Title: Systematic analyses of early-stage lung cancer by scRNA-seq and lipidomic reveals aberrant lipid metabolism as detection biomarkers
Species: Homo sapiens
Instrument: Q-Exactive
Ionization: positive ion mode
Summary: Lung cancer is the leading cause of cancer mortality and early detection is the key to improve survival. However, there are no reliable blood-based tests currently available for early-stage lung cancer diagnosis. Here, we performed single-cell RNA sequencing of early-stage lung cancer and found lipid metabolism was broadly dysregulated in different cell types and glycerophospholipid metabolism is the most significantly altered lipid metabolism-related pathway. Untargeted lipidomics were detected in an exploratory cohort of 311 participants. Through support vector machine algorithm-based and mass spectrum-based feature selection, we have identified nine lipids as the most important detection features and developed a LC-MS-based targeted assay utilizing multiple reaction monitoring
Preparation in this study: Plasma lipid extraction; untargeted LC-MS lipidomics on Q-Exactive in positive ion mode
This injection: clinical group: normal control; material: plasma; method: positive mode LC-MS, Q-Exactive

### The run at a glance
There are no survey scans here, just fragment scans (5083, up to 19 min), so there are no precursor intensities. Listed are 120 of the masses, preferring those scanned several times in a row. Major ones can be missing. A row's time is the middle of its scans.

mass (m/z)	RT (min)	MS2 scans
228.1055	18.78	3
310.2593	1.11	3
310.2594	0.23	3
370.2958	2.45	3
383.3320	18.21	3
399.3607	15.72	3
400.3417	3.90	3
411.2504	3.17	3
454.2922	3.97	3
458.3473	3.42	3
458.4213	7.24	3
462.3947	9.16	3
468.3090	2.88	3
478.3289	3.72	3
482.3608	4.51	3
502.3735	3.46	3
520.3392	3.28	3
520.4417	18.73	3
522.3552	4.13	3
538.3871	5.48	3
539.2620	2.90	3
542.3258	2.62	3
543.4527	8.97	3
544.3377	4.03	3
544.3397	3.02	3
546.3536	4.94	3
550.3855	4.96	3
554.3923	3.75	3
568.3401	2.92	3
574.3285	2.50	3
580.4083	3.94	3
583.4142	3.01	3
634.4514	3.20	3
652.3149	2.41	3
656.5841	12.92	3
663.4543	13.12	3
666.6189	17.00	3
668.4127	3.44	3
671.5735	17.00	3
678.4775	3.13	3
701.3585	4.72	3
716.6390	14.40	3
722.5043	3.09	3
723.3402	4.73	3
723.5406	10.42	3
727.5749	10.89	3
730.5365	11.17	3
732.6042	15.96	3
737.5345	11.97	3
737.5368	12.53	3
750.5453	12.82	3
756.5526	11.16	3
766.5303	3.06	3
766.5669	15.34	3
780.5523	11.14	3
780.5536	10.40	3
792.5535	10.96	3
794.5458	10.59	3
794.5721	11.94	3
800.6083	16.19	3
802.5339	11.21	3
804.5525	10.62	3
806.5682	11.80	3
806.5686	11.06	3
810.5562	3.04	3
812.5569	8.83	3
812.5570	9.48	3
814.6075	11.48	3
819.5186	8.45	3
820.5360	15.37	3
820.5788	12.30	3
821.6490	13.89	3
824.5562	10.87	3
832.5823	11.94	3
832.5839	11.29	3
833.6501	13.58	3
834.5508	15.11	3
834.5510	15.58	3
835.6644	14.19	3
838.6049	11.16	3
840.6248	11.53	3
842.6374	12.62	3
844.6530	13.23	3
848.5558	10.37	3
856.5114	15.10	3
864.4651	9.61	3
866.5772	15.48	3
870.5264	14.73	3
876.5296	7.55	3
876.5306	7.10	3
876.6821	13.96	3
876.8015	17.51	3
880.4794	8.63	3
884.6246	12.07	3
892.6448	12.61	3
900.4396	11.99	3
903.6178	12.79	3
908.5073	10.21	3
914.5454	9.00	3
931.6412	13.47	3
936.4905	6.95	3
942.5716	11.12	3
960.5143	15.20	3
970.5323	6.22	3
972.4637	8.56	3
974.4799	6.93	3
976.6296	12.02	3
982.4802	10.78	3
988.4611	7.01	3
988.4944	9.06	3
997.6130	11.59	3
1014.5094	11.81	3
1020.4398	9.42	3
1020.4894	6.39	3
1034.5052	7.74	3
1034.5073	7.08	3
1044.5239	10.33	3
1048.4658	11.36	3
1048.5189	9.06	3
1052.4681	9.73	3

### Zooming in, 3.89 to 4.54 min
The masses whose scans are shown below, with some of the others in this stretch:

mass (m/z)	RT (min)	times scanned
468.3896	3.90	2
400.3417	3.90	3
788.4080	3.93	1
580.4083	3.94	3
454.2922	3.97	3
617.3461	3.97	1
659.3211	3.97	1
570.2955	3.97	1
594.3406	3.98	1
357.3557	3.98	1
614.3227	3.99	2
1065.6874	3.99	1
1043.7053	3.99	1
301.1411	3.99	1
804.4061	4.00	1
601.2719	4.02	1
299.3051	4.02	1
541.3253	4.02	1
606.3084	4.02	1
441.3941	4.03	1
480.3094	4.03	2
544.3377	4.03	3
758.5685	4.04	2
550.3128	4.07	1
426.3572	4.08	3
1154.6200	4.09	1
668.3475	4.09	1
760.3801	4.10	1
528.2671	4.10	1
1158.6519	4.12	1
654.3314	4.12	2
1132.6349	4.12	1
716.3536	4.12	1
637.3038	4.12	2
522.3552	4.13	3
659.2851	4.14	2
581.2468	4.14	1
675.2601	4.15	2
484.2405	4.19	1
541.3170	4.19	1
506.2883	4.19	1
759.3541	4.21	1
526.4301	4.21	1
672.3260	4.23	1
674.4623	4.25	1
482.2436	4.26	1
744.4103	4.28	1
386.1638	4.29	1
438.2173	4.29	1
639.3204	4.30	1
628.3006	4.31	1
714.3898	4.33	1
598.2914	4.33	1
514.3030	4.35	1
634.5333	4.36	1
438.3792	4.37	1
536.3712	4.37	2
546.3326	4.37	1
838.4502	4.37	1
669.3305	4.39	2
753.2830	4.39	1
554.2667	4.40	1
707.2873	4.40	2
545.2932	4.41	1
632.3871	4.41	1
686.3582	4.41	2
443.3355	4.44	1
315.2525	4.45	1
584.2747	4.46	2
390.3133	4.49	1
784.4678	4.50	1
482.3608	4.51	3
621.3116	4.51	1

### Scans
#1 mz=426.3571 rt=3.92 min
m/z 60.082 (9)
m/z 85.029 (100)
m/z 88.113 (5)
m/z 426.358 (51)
Ion formula C25H48NO4+; adduct and structure open. Confidence 1.00. Likely class: Fatty Acyls.
Peak formulas, by exact mass: 426.358: C25H48NO4+ precursor; 88.113: C5H14N+; 85.029: C4H5O2+; 60.082: C3H10N+

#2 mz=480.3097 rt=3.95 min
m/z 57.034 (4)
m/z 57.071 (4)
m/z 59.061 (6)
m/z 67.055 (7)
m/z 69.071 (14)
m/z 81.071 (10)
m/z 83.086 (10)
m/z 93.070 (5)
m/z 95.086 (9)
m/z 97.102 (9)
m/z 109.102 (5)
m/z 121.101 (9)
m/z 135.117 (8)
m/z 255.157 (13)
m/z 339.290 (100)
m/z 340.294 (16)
Lipid: LPE 18:1 (C23H46NO7P, [M+H]+). The chain is known only by its carbons and double bonds.
Peak formulas, by exact mass: 339.290: C21H39O3+; 135.117: C10H15+; 121.101: C9H13+; 109.102: C8H13+; 97.102: C7H13+; 95.086: C7H11+; 93.070: C7H9+; 83.086: C6H11+; 81.071: C6H9+; 69.071: C5H9+; 67.055: C5H7+; 57.071: C4H9+; 57.034: C3H5O+

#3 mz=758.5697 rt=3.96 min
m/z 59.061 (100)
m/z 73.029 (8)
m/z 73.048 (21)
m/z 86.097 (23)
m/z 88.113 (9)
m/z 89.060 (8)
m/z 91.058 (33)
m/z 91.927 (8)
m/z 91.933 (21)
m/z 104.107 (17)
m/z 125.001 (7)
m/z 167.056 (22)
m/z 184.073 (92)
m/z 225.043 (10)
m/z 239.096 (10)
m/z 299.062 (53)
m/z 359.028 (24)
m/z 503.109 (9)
Lipid: PC 34:2 (C42H80NO8P, [M+H]+).
Peak formulas, by exact mass: 125.001: C2H6O4P+; 104.107: C5H14NO+; 88.113: C5H14N+; 86.097: C5H12N+; 73.029: C3H5O2+

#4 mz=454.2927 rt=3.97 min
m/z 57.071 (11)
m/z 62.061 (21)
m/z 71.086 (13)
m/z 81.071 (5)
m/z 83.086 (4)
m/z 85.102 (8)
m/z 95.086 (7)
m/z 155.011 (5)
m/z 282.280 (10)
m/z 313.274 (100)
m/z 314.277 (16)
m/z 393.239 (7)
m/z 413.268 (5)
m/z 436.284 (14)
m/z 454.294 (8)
[M+H]+ of LPE 16:0, C21H44NO7P (rule-based lipid annotation).
Peak formulas, by exact mass: 454.294: C21H45NO7P+ precursor; 436.284: C21H43NO6P+ (H2O lost); 413.268: C19H42O7P+ (C2H3N lost); 393.239: C19H38O6P+ (C2H7NO lost); 313.274: C19H37O3+; 282.280: C18H36NO+; 155.011: C3H8O5P+; 95.086: C7H11+; 85.102: C6H13+; 83.086: C6H11+; 81.071: C6H9+; 71.086: C5H11+; 62.061: C2H8NO+; 57.071: C4H9+

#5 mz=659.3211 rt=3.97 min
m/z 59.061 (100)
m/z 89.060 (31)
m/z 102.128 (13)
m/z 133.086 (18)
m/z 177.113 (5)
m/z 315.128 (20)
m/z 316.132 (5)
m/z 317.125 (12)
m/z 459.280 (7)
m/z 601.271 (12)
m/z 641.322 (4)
Low-mass fragments fit 102.128 C6H16N+, 89.060 C4H9O2+, 59.061 C2H7N2+. Often a marker: 89.060 (polyethylene glycol unit); isomers are possible. No confident formula. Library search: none.

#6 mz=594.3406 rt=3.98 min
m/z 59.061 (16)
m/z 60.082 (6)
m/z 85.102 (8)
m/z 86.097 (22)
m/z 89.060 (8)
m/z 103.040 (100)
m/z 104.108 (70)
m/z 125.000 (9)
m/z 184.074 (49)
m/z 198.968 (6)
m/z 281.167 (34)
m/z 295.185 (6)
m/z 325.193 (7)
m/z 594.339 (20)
Low-mass fragments fit 104.108 C5H14NO+, 103.040 C4H7O3+, 89.060 C4H9O2+, 86.097 C5H12N+, 85.102 C6H13+, 60.082 C3H10N+, 59.061 C2H7N2+. Often a marker: 104.108 (choline); isomers are possible. Ranked ion formulas (unconfirmed): C28H53NO10P+, score 0.36. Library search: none.

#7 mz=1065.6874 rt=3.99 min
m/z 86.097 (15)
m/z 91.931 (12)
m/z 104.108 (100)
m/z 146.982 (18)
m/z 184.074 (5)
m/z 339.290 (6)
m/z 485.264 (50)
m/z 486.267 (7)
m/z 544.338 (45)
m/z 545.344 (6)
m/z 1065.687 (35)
Ion formula C52H104N2NaO14P2+; adduct and structure open. Confidence 0.99. Likely class: Glycerophospholipids.
Peak formulas, by exact mass: 1065.687: C52H104N2NaO14P2+ precursor; 104.108: C5H14NO+; 86.097: C5H12N+

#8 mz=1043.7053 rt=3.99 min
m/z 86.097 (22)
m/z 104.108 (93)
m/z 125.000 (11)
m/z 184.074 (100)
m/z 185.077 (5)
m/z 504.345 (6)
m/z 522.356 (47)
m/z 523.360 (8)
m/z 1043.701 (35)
Ion formula C52H105N2O14P2+; adduct and structure open. Confidence 0.99. Likely class: Glycerophospholipids.
Peak formulas, by exact mass: 1043.701: C52H105N2O14P2+ precursor; 125.000: C2H6O4P+; 104.108: C5H14NO+; 86.097: C5H12N+

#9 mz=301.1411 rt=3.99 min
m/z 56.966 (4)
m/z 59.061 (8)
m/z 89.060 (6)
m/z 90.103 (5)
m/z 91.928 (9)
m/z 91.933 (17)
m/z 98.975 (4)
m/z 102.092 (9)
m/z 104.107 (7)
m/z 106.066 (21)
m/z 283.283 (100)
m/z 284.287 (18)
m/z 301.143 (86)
Low-mass fragments fit 106.066 C7H8N+, 104.107 C5H14NO+, 89.060 C4H9O2+, 59.061 C2H7N2+. No confident formula. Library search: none.

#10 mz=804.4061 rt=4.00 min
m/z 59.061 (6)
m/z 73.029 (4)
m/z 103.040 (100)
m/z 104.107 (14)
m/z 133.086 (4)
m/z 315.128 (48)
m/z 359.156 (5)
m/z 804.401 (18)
Low-mass fragments fit 104.107 C5H14NO+, 103.040 C4H7O3+, 59.061 C2H7N2+. No confident formula. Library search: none.

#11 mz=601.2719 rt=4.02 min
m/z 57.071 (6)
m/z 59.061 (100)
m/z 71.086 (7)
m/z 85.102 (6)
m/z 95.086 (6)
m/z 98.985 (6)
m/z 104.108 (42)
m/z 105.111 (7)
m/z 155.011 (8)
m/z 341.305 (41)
Low-mass fragments fit 104.108 C5H14NO+, 95.086 C7H11+, 85.102 C6H13+, 71.086 C5H11+, 59.061 C2H7N2+, 57.071 C4H9+. Often a marker: 104.108 (choline); isomers are possible. No confident formula. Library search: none.

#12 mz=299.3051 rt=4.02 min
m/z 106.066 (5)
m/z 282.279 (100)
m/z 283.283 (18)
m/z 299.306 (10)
Tentatively N-(2-aminoethyl)hexadecanamide, CCCCCCCCCCCCCCCC(=O)NCCN or a related isomer (C18H38N2O, [M+H]+). Confidence 0.60.
Peak formulas, by exact mass: 299.306: C18H39N2O+ precursor; 282.279: C18H36NO+ (NH3 lost)

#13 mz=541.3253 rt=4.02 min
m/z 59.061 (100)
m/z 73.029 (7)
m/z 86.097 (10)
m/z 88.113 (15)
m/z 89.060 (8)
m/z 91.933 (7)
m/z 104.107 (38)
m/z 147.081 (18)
Ion formula C27H51NaO7P+; adduct and structure open. Another ion of the same compound would help confirm this. Some main peaks are unassigned, so the spectrum may be mixed.

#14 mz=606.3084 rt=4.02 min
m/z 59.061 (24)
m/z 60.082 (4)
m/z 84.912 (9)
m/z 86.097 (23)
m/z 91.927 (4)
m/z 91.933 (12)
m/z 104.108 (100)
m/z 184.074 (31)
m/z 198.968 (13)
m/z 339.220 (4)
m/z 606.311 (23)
Low-mass fragments fit 104.108 C5H14NO+, 86.097 C5H12N+, 59.061 C2H7N2+. Often a marker: 104.108 (choline); isomers are possible. No confident formula. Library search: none.

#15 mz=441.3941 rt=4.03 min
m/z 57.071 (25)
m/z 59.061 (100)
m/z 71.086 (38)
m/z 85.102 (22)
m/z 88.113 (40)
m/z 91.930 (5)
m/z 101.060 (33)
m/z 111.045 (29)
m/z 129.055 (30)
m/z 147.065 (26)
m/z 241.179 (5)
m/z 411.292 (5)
Ion C27H53O4+, likely [M+H]+ of C27H52O4; structure open. Confidence 0.90. Likely class: Fatty Acyls.
Structure candidates for C27H52O4 [M+H]+, most likely first: CCCCCCCCCCCCCOC(=O)CCCCC(=O)OCCCCCCCC (in silico) 14%; not listed 86%
Peak formulas, by exact mass: 241.179: C14H25O3+; 147.065: C6H11O4+; 129.055: C6H9O3+; 111.045: C6H7O2+; 101.060: C5H9O2+; 85.102: C6H13+; 71.086: C5H11+; 57.071: C4H9+

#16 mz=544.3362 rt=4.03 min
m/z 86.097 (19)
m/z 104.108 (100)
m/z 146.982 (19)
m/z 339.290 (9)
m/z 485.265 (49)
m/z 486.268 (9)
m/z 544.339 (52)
Lipid LPC 18:1 (C26H52NO7P, [M+Na]+), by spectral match. (lysophosphatidylcholine).
Peak formulas, by exact mass: 544.339: C26H52NNaO7P+ precursor; 485.265: C23H43NaO7P+ (C3H9N lost); 146.982: C2H5NaO4P+; 104.108: C5H14NO+; 86.097: C5H12N+

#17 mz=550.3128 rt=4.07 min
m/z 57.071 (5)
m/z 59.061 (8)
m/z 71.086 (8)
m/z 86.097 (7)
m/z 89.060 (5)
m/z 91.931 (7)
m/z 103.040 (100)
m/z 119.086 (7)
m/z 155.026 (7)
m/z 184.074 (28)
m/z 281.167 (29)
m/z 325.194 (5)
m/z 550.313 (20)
Ion formula probably C27H49ClNO8+. Confidence 0.61.
Peak formulas, by exact mass: 550.313: C27H49ClNO8+ precursor; 325.194: C19H30ClO2+; 281.167: C17H26ClO+; 155.026: C8H8ClO+; 119.086: C9H11+; 103.040: C4H7O3+; 71.086: C5H11+; 57.071: C4H9+

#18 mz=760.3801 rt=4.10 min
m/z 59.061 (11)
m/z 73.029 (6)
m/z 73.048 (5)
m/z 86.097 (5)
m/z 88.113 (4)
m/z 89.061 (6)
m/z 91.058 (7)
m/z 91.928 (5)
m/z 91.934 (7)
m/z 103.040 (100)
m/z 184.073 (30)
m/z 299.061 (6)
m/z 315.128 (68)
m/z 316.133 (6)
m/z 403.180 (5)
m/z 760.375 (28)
Low-mass fragments fit 103.040 C4H7O3+, 89.061 C4H9O2+, 73.029 C3H5O2+, 59.061 C2H7N2+. No confident formula. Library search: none.

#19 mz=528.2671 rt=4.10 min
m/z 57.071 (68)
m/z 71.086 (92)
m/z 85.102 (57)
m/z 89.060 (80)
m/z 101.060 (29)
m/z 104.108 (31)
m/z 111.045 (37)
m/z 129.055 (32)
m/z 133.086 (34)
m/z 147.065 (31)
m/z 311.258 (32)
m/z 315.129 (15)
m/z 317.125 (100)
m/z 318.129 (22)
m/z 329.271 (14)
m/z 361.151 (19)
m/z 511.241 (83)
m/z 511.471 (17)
Ion formula probably C25H44ClNNaO7+. Another ion of the same compound would help confirm this. Confidence 0.53.
Peak formulas, by exact mass: 329.271: C19H37O4+; 147.065: C6H11O4+; 129.055: C6H9O3+; 111.045: C6H7O2+; 104.108: C5H14NO+; 101.060: C5H9O2+; 85.102: C6H13+; 71.086: C5H11+; 57.071: C4H9+

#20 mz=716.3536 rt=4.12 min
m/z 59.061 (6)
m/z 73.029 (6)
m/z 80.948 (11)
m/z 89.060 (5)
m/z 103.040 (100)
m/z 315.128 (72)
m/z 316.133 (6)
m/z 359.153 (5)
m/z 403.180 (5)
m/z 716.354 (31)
Low-mass fragments fit 103.040 C4H7O3+, 89.060 C4H9O2+, 73.029 C3H5O2+, 59.061 C2H7N2+. No confident formula. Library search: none.

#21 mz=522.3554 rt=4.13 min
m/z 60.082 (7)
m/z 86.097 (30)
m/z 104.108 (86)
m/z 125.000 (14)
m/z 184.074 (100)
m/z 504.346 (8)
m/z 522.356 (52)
Lipid: LPC 18:1 (C26H52NO7P, [M+H]+).
Peak formulas, by exact mass: 522.356: C26H53NO7P+ precursor; 504.346: C26H51NO6P+ (H2O lost); 125.000: C2H6O4P+; 104.108: C5H14NO+; 86.097: C5H12N+; 60.082: C3H10N+

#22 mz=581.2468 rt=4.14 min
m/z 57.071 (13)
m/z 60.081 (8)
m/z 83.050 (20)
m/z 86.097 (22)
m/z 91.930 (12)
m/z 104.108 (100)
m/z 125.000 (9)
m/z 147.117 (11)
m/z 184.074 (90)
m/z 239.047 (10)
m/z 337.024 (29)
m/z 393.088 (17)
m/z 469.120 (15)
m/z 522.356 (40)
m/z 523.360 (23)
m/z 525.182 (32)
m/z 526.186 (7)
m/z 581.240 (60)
Low-mass fragments fit 104.108 C5H14NO+, 86.097 C5H12N+, 60.081 C3H10N+, 57.071 C4H9+. Often a marker: 104.108 (choline); isomers are possible. No confident formula. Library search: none.

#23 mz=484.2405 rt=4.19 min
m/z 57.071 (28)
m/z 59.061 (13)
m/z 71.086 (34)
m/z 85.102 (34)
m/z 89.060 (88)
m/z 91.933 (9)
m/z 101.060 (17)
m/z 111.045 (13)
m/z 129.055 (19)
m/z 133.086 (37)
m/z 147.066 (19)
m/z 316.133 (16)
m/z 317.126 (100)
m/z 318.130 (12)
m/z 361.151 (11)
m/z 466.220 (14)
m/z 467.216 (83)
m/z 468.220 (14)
Mass differences fit NH3 to 467.216. Low-mass fragments fit 89.060 C4H9O2+, 85.102 C6H13+, 71.086 C5H11+, 59.061 C2H7N2+, 57.071 C4H9+. Often a marker: 89.060 (polyethylene glycol unit); isomers are possible. Ranked ion formulas (unconfirmed): C21H34N5O8+, score 0.20. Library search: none.

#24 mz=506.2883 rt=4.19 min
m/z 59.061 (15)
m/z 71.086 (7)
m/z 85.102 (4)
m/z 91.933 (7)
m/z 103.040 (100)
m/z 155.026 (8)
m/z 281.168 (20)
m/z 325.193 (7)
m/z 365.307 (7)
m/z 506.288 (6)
Ion C25H45ClNO7+, likely [M+NH4]+ of C25H41ClO7; structure open. Confidence 0.91. Likely class: Benzene and substituted derivatives.
Structure candidates for C25H41ClO7 [M+NH4]+, most likely first: CCCCCCCCCc1ccc(OCCOCCOCCOCCOCC(=O)O)c(Cl)c1 (in silico) 13%; not listed 87%
Peak formulas, by exact mass: 506.288: C25H45ClNO7+ precursor; 365.307: C23H41O3+; 325.193: C19H30ClO2+; 281.168: C17H26ClO+; 155.026: C8H8ClO+; 103.040: C4H7O3+; 85.102: C6H13+; 71.086: C5H11+

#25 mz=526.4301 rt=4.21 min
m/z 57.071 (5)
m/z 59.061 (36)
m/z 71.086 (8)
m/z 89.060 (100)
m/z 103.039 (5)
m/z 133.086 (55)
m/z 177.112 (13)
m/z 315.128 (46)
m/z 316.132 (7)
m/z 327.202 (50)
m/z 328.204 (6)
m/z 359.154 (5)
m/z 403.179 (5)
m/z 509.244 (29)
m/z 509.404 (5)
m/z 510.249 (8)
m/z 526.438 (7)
Ion C27H60NO8+, likely [M+NH4]+ of C27H56O8; structure open. Confidence 0.91. Likely class: Organooxygen compounds.
Structure candidates for C27H56O8 [M+NH4]+, most likely first: CCCCCCCCCCCCCOCCOCCOCCOCCOCCOCCOCCO 19%; CCCCCCCCCCCC(C)OCCOCCOCCOCCOCCOCCOCCO (in silico) 10%; not listed 71%
Peak formulas, by exact mass: 526.438: C27H60NO8+ precursor; 509.404: C27H57O8+ (NH3 lost); 327.202: C14H31O8+; 103.039: C4H7O3+; 71.086: C5H11+; 57.071: C4H9+

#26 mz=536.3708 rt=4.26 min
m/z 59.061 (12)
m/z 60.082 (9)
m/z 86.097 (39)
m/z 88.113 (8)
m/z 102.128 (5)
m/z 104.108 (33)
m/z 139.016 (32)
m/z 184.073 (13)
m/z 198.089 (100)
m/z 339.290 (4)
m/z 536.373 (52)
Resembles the [M]+ spectrum of LPC 18:1 (m/z 522.3554); the precursor differs by +CH2. That gives C27H55NO7P+. Suggests one more CH2 (methylated form or homolog). The scaffold is a hypothesis.
Peak formulas, by exact mass: 536.373: C27H55NO7P+ precursor; 339.290: C21H39O3+; 198.089: C6H17NO4P+; 139.016: C3H8O4P+; 104.108: C5H14NO+; 86.097: C5H12N+; 60.082: C3H10N+

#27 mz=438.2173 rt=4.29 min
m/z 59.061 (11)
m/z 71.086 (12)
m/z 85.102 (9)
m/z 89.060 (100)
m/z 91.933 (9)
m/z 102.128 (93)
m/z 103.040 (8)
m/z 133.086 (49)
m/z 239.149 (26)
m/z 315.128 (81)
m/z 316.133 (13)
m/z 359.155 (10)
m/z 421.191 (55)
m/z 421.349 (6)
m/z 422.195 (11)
Ion formula C21H38Cl2NO4+; adduct and structure open. Confidence 0.91. Likely class: Benzene and substituted derivatives.
Peak formulas, by exact mass: 421.191: C21H35Cl2O4+ (NH3 lost); 359.155: C19H29Cl2O2+; 103.040: C4H7O3+; 85.102: C6H13+; 71.086: C5H11+

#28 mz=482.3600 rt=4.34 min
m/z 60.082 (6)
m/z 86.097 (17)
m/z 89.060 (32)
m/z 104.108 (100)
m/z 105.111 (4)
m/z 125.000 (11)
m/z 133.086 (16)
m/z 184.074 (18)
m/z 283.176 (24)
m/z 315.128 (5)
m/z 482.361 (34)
Tentative: LPC O-16:0 (C24H52NO6P, [M+H]+). Compound class: ether lysophosphatidylcholine.
Peak formulas, by exact mass: 482.361: C24H53NO6P+ precursor; 125.000: C2H6O4P+; 104.108: C5H14NO+; 86.097: C5H12N+; 60.082: C3H10N+

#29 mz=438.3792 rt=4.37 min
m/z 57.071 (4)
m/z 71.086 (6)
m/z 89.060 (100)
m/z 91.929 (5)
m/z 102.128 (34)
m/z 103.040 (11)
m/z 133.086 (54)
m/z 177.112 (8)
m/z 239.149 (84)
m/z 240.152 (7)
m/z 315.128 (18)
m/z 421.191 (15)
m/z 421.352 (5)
Ion formula C23H52NO6+; adduct and structure open. Confidence 0.96. Likely class: Organooxygen compounds.
Peak formulas, by exact mass: 421.352: C23H49O6+ (NH3 lost); 239.149: C10H23O6+; 103.040: C4H7O3+; 71.086: C5H11+; 57.071: C4H9+

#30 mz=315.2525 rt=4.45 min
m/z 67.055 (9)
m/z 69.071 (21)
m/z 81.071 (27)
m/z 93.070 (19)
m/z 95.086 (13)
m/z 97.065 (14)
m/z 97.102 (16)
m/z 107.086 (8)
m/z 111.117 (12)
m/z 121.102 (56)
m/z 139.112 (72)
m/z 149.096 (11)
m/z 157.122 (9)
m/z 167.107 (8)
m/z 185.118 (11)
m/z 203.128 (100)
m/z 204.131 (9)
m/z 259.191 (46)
Putatively Dibutyl sebacate (C18H34O4, [M+H]+): CCCCOC(=O)CCCCCCCCC(=O)OCCCC. Compound class: Lipids and lipid-like molecules > Fatty Acyls.
Peak formulas, by exact mass: 259.191: C14H27O4+ from *OC(=O)CCCCCCCCC(=O)OCCCC; 203.128: C10H19O4+; 185.118: C10H17O3+; 167.107: C10H15O2+; 157.122: C9H17O2+ from *CCCCC(=O)OCCCC; 149.096: C10H13O+; 139.112: C9H15O+; 121.102: C9H13+; 111.117: C8H15+; 107.086: C8H11+; 97.102: C7H13+; 97.065: C6H9O+; 95.086: C7H11+; 93.070: C7H9+; 81.071: C6H9+; 69.071: C5H9+; 67.055: C5H7+

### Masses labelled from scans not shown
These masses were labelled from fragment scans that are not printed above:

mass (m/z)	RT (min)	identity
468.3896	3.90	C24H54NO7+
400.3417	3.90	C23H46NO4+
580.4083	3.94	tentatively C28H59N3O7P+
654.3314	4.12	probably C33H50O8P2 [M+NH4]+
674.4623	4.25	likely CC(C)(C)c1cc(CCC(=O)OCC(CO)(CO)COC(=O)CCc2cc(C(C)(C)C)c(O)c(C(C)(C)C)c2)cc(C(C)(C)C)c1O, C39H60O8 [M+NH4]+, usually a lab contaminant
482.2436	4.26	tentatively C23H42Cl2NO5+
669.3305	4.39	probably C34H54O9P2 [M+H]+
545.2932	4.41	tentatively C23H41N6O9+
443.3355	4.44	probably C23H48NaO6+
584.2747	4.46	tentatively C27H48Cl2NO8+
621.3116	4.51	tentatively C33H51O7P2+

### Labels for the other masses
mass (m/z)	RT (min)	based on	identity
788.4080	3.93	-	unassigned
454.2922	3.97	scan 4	LPE 16:0, C21H44NO7P [M+H]+
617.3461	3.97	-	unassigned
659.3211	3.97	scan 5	unassigned
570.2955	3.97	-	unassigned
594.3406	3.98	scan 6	unassigned
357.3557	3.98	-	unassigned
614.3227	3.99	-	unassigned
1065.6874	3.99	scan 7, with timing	probably [2M+Na]+ of the molecule that gives 544.3377 (putatively LPC 18:1)
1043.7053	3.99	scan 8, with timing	probably [2M+H]+ of the molecule that gives 544.3377 (putatively LPC 18:1)
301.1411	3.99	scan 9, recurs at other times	unassigned (perhaps background, or a peak's tail)
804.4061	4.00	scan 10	unassigned
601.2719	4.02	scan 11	unassigned
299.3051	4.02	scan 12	tentatively N-(2-aminoethyl)hexadecanamide or an isomer, C18H38N2O [M+H]+, usually a lab contaminant
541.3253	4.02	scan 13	probably C27H51NaO7P+ (the spectrum may be mixed)
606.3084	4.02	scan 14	unassigned
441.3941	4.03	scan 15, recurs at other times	probably C27H52O4 [M+H]+ (perhaps background, or a peak's tail)
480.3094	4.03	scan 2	LPE 18:1, C23H46NO7P [M+H]+
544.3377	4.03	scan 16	putatively LPC 18:1, C26H52NO7P [M+Na]+
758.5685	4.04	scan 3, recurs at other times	PC 34:2, C42H80NO8P [M+H]+ (perhaps background, or a peak's tail)
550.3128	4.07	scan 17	tentatively C27H49ClNO8+
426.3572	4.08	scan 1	C25H48NO4+
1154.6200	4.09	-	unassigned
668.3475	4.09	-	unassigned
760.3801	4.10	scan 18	unassigned
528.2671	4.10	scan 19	tentatively C25H44ClNNaO7+
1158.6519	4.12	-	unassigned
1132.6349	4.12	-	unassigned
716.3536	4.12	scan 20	unassigned
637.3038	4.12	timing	probably [M+H]+ of the molecule that gives 654.3314 (C33H50O8P2)
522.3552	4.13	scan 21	LPC 18:1, C26H52NO7P [M+H]+
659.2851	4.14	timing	probably [M+Na]+ of the molecule that gives 654.3314 (C33H50O8P2)
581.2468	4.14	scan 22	unassigned
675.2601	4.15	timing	probably [M+K]+ of the molecule that gives 654.3314 (C33H50O8P2)
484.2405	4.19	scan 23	unassigned
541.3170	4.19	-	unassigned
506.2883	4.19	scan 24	probably C25H41ClO7 [M+NH4]+
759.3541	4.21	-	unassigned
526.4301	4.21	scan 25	probably C27H56O8 [M+NH4]+
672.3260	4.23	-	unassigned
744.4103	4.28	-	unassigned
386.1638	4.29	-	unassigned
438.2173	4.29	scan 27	C21H38Cl2NO4+
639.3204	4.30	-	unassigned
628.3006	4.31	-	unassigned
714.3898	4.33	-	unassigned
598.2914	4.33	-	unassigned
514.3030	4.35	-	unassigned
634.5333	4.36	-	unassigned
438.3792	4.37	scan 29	C23H52NO6+
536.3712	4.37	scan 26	C27H55NO7P+
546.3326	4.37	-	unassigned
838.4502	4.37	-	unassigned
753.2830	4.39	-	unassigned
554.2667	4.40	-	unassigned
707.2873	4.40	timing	probably [M+K]+ of the molecule that gives 669.3305 (C34H54O9P2)
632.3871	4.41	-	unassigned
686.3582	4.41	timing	probably [M+NH4]+ of the molecule that gives 669.3305 (C34H54O9P2)
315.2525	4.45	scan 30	putatively Dibutyl sebacate, C18H34O4 [M+H]+, usually a lab contaminant
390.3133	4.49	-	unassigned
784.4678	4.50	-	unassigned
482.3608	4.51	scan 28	tentatively LPC O-16:0 or an isomer, C24H52NO6P [M+H]+

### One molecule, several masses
- At 4.03 min, 3 masses probably come from one molecule, putatively LPC 18:1 (C26H52NO7P): 544.3377 [M+Na]+, 1043.7053 [2M+H]+ and 1065.6874 [2M+Na]+.
- At 4.12 min, 4 masses probably come from one molecule, C33H50O8P2: 654.3314 [M+NH4]+, 637.3038 [M+H]+, 659.2851 [M+Na]+ and 675.2601 [M+K]+.
- At 4.39 min, 3 masses probably come from one molecule, C34H54O9P2: 669.3305 [M+H]+, 686.3582 [M+NH4]+ and 707.2873 [M+K]+.